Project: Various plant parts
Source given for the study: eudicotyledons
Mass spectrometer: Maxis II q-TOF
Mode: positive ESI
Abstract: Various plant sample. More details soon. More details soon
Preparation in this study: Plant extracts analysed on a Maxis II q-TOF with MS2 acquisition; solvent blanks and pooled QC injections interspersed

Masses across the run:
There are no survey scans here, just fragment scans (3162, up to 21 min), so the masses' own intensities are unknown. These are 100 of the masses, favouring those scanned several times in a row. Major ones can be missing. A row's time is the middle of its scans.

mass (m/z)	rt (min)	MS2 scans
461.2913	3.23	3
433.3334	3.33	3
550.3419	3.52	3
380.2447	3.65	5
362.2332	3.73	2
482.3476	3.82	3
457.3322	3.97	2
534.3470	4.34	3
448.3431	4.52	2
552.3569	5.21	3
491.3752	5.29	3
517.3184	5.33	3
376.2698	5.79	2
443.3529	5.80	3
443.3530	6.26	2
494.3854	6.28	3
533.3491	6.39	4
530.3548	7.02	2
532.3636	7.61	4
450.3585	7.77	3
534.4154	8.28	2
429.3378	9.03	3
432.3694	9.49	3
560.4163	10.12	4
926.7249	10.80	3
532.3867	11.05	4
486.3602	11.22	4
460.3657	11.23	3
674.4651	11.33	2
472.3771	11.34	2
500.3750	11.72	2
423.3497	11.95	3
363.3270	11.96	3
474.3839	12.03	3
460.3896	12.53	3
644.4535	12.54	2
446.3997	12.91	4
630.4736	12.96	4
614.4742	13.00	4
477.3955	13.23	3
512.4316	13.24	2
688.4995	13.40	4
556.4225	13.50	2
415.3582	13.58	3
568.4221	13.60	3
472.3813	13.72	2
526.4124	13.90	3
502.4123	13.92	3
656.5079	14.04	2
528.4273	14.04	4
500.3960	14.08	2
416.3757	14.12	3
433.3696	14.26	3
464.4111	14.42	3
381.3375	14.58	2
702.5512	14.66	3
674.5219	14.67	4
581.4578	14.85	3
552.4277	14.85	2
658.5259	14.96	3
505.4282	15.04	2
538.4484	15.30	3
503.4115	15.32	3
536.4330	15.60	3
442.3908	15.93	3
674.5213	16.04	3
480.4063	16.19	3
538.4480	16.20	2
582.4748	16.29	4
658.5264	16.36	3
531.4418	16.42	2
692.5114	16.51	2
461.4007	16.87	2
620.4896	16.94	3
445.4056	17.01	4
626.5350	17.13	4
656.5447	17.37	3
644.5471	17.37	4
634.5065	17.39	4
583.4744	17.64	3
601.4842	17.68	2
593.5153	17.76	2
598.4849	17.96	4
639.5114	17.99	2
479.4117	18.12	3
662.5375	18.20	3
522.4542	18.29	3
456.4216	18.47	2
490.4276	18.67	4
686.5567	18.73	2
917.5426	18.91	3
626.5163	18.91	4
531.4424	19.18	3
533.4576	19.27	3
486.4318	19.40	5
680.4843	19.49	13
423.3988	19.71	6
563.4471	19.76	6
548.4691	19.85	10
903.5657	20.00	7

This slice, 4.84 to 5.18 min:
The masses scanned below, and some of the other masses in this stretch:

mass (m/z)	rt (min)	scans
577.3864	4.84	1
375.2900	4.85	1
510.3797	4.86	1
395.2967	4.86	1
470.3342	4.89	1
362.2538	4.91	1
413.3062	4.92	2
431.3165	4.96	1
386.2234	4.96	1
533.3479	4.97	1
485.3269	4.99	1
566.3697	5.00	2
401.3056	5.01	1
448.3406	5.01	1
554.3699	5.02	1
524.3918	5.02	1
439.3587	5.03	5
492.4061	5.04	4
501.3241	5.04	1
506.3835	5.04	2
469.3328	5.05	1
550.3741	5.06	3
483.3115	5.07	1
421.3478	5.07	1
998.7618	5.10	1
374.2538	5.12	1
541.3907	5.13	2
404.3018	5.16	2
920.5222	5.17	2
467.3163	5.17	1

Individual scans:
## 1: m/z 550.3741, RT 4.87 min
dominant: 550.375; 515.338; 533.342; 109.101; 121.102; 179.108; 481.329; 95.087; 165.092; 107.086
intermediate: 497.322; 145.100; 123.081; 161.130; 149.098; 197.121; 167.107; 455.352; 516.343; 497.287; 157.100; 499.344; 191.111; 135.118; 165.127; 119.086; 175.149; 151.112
The ion is C31H52NO7+.
Peak formulas, by exact mass:
m/z 107.086 C8H11+
m/z 109.101 C8H13+
m/z 119.086 C9H11+
m/z 123.081 C8H11O+
m/z 151.112 C10H15O+
m/z 165.092 C10H13O2+
m/z 165.127 C11H17O+
m/z 167.107 C10H15O2+
m/z 179.108 C11H15O2+
m/z 197.121 C14H15N+•
m/z 455.352 C30H47O3+ loss of CH5NO4
m/z 515.338 C31H47O6+ loss of H2O + NH3
m/z 550.375 C31H52NO7+ (precursor)

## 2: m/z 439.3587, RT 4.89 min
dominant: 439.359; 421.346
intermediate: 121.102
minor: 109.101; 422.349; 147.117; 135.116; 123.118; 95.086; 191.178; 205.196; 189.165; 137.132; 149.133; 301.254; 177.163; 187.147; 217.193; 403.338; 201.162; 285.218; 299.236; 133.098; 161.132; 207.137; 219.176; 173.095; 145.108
The ion is C30H47O2+.
Peak formulas, by exact mass:
m/z 95.086 C7H11+
m/z 109.101 C8H13+
m/z 189.165 C14H21+
m/z 205.196 C15H25+
m/z 219.176 C15H23O+
m/z 301.254 C21H33O+
m/z 403.338 C30H43+ loss of 2 H2O
m/z 421.346 C30H45O+ loss of H2O
m/z 439.359 C30H47O2+ (precursor)

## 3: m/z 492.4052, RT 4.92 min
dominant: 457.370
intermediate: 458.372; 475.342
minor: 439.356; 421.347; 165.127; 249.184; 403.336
Likely formula C30H50O4 ([M+NH4]+, ion C30H54NO4+).
Ranked candidates for C30H50O4 [M+NH4]+:
eichlerianic acid, C=C(C)C1CCC2(C)C(CCC3C(C4(C)CCC(C(C)(C)O)O4)CCC32C)C1(C)CCC(=O)O: 5%
Bryodulcosigenin, CC(CCC(O)C(C)(C)O)C1CCC2(C)C3CC=C4C(CCC(O)C4(C)C)C3(C)C(=O)CC12C: 4%
Soyasapogenol A, CC1(C)CC2C3=CCC4C5(C)CCC(O)C(C)(CO)C5CCC4(C)C3(C)CCC2(C)C(O)C1O: 4%
other: 87%
Peak formulas, by exact mass:
m/z 165.127 C11H17O+
m/z 421.347 C30H45O+
m/z 439.356 C30H47O2+ loss of 2 H2O + NH3
m/z 457.370 C30H49O3+ loss of H2O + NH3

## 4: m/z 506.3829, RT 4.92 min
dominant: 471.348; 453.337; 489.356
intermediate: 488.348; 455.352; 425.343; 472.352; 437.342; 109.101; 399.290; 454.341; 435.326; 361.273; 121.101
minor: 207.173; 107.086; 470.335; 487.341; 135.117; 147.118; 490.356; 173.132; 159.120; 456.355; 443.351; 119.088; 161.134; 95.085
Tentative composition C30H52NO5+.
Peak formulas, by exact mass:
m/z 95.085 C7H11+
m/z 107.086 C8H11+
m/z 109.101 C8H13+
m/z 173.132 C13H17+
m/z 361.273 C23H37O3+
m/z 425.343 C29H45O2+
m/z 435.326 C30H43O2+
m/z 453.337 C30H45O3+ loss of 2 H2O + NH3
m/z 471.348 C30H47O4+ loss of H2O + NH3
m/z 488.348 C30H48O5+•
m/z 489.356 C30H49O5+ loss of NH3
m/z 490.356 C29H48NO5+ loss of CH4

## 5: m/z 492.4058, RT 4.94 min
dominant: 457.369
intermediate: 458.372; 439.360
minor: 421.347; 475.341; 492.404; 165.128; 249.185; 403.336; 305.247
Likely formula C30H50O4 ([M+NH4]+, ion C30H54NO4+).
Ranked candidates for C30H50O4 [M+NH4]+:
eichlerianic acid, C=C(C)C1CCC2(C)C(CCC3C(C4(C)CCC(C(C)(C)O)O4)CCC32C)C1(C)CCC(=O)O: 5%
Bryodulcosigenin, CC(CCC(O)C(C)(C)O)C1CCC2(C)C3CC=C4C(CCC(O)C4(C)C)C3(C)C(=O)CC12C: 4%
Soyasapogenol A, CC1(C)CC2C3=CCC4C5(C)CCC(O)C(C)(CO)C5CCC4(C)C3(C)CCC2(C)C(O)C1O: 4%
other: 87%
Peak formulas, by exact mass:
m/z 165.128 C11H17O+
m/z 249.185 C16H25O2+
m/z 421.347 C30H45O+
m/z 439.360 C30H47O2+ loss of 2 H2O + NH3
m/z 457.369 C30H49O3+ loss of H2O + NH3
m/z 492.404 C30H54NO4+ (precursor)

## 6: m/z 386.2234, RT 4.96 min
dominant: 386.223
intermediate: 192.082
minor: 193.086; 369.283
Tentative composition C25H28N3O+.
Peak formulas, by exact mass:
m/z 192.082 C14H10N+
m/z 386.223 C25H28N3O+ (precursor)

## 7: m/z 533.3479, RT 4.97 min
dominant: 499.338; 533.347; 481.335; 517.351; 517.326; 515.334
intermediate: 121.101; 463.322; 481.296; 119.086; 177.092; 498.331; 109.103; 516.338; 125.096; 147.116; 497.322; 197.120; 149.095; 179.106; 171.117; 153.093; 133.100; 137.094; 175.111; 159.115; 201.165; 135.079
Low-mass fragments fit 171.117 C13H15+, 119.086 C9H11+. No formula scored well. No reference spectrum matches.

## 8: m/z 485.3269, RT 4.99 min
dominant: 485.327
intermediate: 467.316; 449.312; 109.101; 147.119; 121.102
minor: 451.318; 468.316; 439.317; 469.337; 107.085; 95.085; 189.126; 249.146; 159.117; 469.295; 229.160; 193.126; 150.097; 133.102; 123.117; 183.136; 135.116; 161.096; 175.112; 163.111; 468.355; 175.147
Likely formula C30H44O5 ([M+H]+, ion C30H45O5+).

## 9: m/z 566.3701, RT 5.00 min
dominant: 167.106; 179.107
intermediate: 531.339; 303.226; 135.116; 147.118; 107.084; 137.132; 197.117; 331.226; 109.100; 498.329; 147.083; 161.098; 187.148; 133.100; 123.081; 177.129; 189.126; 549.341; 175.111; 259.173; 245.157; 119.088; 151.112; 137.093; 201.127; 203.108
No formula scored well. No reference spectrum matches.

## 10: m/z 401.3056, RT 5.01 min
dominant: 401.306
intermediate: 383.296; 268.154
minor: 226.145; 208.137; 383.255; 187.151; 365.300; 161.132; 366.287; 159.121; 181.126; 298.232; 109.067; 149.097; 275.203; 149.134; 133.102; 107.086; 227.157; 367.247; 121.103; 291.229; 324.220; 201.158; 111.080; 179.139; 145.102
The ion is C26H41O3+.

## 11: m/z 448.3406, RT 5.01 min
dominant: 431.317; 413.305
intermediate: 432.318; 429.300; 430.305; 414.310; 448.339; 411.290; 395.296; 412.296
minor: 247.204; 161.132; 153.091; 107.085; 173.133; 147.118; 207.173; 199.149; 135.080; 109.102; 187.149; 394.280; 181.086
Likely formula C27H42O4 ([M+NH4]+, ion C27H46NO4+).
Peak formulas, by exact mass:
m/z 395.296 C27H39O2+ loss of 2 H2O + NH3
m/z 412.296 C27H40O3+•
m/z 413.305 C27H41O3+ loss of H2O + NH3
m/z 431.317 C27H43O4+ loss of NH3
m/z 448.339 C27H46NO4+ (precursor)

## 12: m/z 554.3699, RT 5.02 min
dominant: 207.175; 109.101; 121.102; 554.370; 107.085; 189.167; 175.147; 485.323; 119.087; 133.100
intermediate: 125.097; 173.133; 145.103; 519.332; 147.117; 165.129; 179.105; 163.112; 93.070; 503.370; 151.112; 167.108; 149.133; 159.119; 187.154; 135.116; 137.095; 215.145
Tentative composition C30H52NO8+.
Peak formulas, by exact mass:
m/z 93.070 C7H9+
m/z 107.085 C8H11+
m/z 109.101 C8H13+
m/z 119.087 C9H11+
m/z 125.097 C8H13O+
m/z 145.103 C11H13+
m/z 151.112 C10H15O+
m/z 163.112 C11H15O+
m/z 165.129 C11H17O+
m/z 167.108 C10H15O2+
m/z 173.133 C13H17+
m/z 207.175 C14H23O+
m/z 215.145 C15H19O+
m/z 519.332 C30H47O7+ loss of H2O + NH3
m/z 554.370 C30H52NO8+ (precursor)

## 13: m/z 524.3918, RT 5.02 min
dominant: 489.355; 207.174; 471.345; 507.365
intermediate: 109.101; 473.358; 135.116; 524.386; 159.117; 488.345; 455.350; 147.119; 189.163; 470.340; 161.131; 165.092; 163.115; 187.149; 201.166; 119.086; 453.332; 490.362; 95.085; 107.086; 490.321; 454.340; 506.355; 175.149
Tentative composition C30H54NO6+. This scan alone may not settle the call.

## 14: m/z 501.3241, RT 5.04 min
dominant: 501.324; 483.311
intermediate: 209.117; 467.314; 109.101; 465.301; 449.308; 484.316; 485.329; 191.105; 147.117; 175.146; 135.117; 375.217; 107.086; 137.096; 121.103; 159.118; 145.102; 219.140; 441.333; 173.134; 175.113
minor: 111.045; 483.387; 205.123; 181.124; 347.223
Tentative composition C30H45O6+. This scan alone may not settle the call.
Peak formulas, by exact mass:
m/z 107.086 C8H11+
m/z 109.101 C8H13+
m/z 111.045 C6H7O2+
m/z 137.096 C9H13O+
m/z 145.102 C11H13+
m/z 173.134 C13H17+
m/z 175.113 C12H15O+
m/z 181.124 C11H17O2+
m/z 205.123 C13H17O2+
m/z 209.117 C12H17O3+
m/z 219.140 C14H19O2+
m/z 347.223 C21H31O4+
m/z 375.217 C22H31O5+
m/z 465.301 C30H41O4+ loss of 2 H2O
m/z 483.311 C30H43O5+ loss of H2O
m/z 501.324 C30H45O6+ (precursor)

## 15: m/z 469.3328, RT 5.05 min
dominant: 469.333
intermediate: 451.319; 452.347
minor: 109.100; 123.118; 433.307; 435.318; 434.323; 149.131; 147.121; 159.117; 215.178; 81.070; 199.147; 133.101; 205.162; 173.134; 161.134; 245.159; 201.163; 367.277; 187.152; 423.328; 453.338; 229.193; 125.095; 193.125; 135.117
The ion is C30H45O4+. This scan alone may not settle the call.

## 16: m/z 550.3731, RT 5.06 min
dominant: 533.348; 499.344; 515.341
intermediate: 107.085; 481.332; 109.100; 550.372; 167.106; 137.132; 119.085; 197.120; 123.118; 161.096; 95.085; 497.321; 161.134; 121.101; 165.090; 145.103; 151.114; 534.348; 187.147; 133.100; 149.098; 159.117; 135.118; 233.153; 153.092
Likely formula C31H48O7 ([M+NH4]+, ion C31H52NO7+).
Peak formulas, by exact mass:
m/z 95.085 C7H11+
m/z 107.085 C8H11+
m/z 149.098 C10H13O+
m/z 153.092 C9H13O2+
m/z 161.096 C11H13O+
m/z 197.120 C14H15N+•
m/z 515.341 C31H47O6+ loss of H2O + NH3
m/z 533.348 C31H49O7+ loss of NH3
m/z 534.348 C30H48NO7+ loss of CH4
m/z 550.372 C31H52NO7+ (precursor)

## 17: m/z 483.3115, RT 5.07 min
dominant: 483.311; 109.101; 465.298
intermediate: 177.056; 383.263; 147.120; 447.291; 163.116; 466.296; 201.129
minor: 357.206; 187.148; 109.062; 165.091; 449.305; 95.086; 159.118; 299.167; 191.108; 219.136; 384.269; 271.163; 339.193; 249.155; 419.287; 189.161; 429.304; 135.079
Tentative composition C30H43O5+. This ion alone may not settle the call.

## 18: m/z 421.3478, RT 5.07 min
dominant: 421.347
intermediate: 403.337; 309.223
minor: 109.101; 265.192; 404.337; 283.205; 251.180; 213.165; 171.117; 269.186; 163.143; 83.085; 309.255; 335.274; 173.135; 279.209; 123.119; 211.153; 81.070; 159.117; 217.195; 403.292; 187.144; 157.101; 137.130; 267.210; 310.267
The ion is C30H45O+.
Peak formulas, by exact mass:
m/z 81.070 C6H9+
m/z 83.085 C6H11+
m/z 109.101 C8H13+
m/z 157.101 C12H13+
m/z 171.117 C13H15+
m/z 213.165 C16H21+
m/z 217.195 C16H25+
m/z 251.180 C19H23+
m/z 283.205 C20H27O+
m/z 309.223 C22H29O+
m/z 310.267 C23H34+•
m/z 335.274 C25H35+ loss of C5H10O
m/z 403.337 C30H43+ loss of H2O
m/z 421.347 C30H45O+ (precursor)

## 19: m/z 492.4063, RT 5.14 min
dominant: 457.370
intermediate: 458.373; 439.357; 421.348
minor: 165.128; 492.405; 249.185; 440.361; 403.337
Likely formula C30H50O4 ([M+NH4]+, ion C30H54NO4+).
Ranked candidates for C30H50O4 [M+NH4]+:
eichlerianic acid, C=C(C)C1CCC2(C)C(CCC3C(C4(C)CCC(C(C)(C)O)O4)CCC32C)C1(C)CCC(=O)O: 5%
Bryodulcosigenin, CC(CCC(O)C(C)(C)O)C1CCC2(C)C3CC=C4C(CCC(O)C4(C)C)C3(C)C(=O)CC12C: 4%
Soyasapogenol A, CC1(C)CC2C3=CCC4C5(C)CCC(O)C(C)(CO)C5CCC4(C)C3(C)CCC2(C)C(O)C1O: 4%
other: 87%
Peak formulas, by exact mass:
m/z 165.128 C11H17O+
m/z 249.185 C16H25O2+
m/z 421.348 C30H45O+
m/z 439.357 C30H47O2+ loss of 2 H2O + NH3
m/z 457.370 C30H49O3+ loss of H2O + NH3
m/z 492.405 C30H54NO4+ (precursor)

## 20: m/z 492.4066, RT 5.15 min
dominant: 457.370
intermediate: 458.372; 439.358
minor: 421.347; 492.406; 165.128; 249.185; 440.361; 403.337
Likely formula C30H50O4 ([M+NH4]+, ion C30H54NO4+).
Ranked candidates for C30H50O4 [M+NH4]+:
eichlerianic acid, C=C(C)C1CCC2(C)C(CCC3C(C4(C)CCC(C(C)(C)O)O4)CCC32C)C1(C)CCC(=O)O: 5%
Bryodulcosigenin, CC(CCC(O)C(C)(C)O)C1CCC2(C)C3CC=C4C(CCC(O)C4(C)C)C3(C)C(=O)CC12C: 4%
Soyasapogenol A, CC1(C)CC2C3=CCC4C5(C)CCC(O)C(C)(CO)C5CCC4(C)C3(C)CCC2(C)C(O)C1O: 4%
other: 87%
Peak formulas, by exact mass:
m/z 165.128 C11H17O+
m/z 249.185 C16H25O2+
m/z 421.347 C30H45O+
m/z 439.358 C30H47O2+ loss of 2 H2O + NH3
m/z 457.370 C30H49O3+ loss of H2O + NH3
m/z 492.406 C30H54NO4+ (precursor)

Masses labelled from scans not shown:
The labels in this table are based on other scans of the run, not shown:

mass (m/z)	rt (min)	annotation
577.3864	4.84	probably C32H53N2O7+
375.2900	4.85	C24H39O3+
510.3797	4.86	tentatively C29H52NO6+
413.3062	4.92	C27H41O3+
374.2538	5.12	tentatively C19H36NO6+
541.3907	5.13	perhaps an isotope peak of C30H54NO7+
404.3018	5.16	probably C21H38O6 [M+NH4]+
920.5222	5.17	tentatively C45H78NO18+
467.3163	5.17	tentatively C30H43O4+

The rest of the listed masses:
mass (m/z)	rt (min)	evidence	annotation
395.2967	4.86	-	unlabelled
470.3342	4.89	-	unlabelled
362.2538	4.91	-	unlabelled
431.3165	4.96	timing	probably [M+H]+ of the molecule that gives 448.3406 (C27H42O4)
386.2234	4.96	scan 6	tentatively C25H28N3O+
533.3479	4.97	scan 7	unlabelled
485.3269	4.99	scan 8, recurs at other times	probably C30H44O5 [M+H]+ (perhaps background, or a peak's tail)
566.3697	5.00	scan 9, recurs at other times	unlabelled (perhaps background, or a peak's tail)
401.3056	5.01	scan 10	probably C26H41O3+
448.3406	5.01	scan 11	probably C27H42O4 [M+NH4]+
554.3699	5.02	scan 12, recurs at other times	tentatively C30H52NO8+ (perhaps background, or a peak's tail)
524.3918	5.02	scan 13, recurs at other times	tentatively C30H54NO6+ (perhaps background, or a peak's tail)
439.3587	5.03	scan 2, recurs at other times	C30H47O2+ (perhaps background, or a peak's tail)
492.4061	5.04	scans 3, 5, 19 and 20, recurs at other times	probably C30H50O4 [M+NH4]+ (perhaps background, or a peak's tail)
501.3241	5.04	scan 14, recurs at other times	tentatively C30H45O6+ (perhaps background, or a peak's tail)
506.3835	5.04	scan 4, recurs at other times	tentatively C30H52NO5+ (perhaps background, or a peak's tail)
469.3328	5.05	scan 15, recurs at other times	probably C30H45O4+ (perhaps background, or a peak's tail)
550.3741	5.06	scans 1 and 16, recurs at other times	probably C31H48O7 [M+NH4]+ (perhaps background, or a peak's tail)
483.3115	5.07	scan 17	tentatively C30H43O5+
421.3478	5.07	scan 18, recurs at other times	C30H45O+ (perhaps background, or a peak's tail)
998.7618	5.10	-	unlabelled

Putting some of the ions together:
- At 5.01 min, 2 masses probably come from one molecule, C27H42O4: 448.3406 [M+NH4]+ and 431.3165 [M+H]+.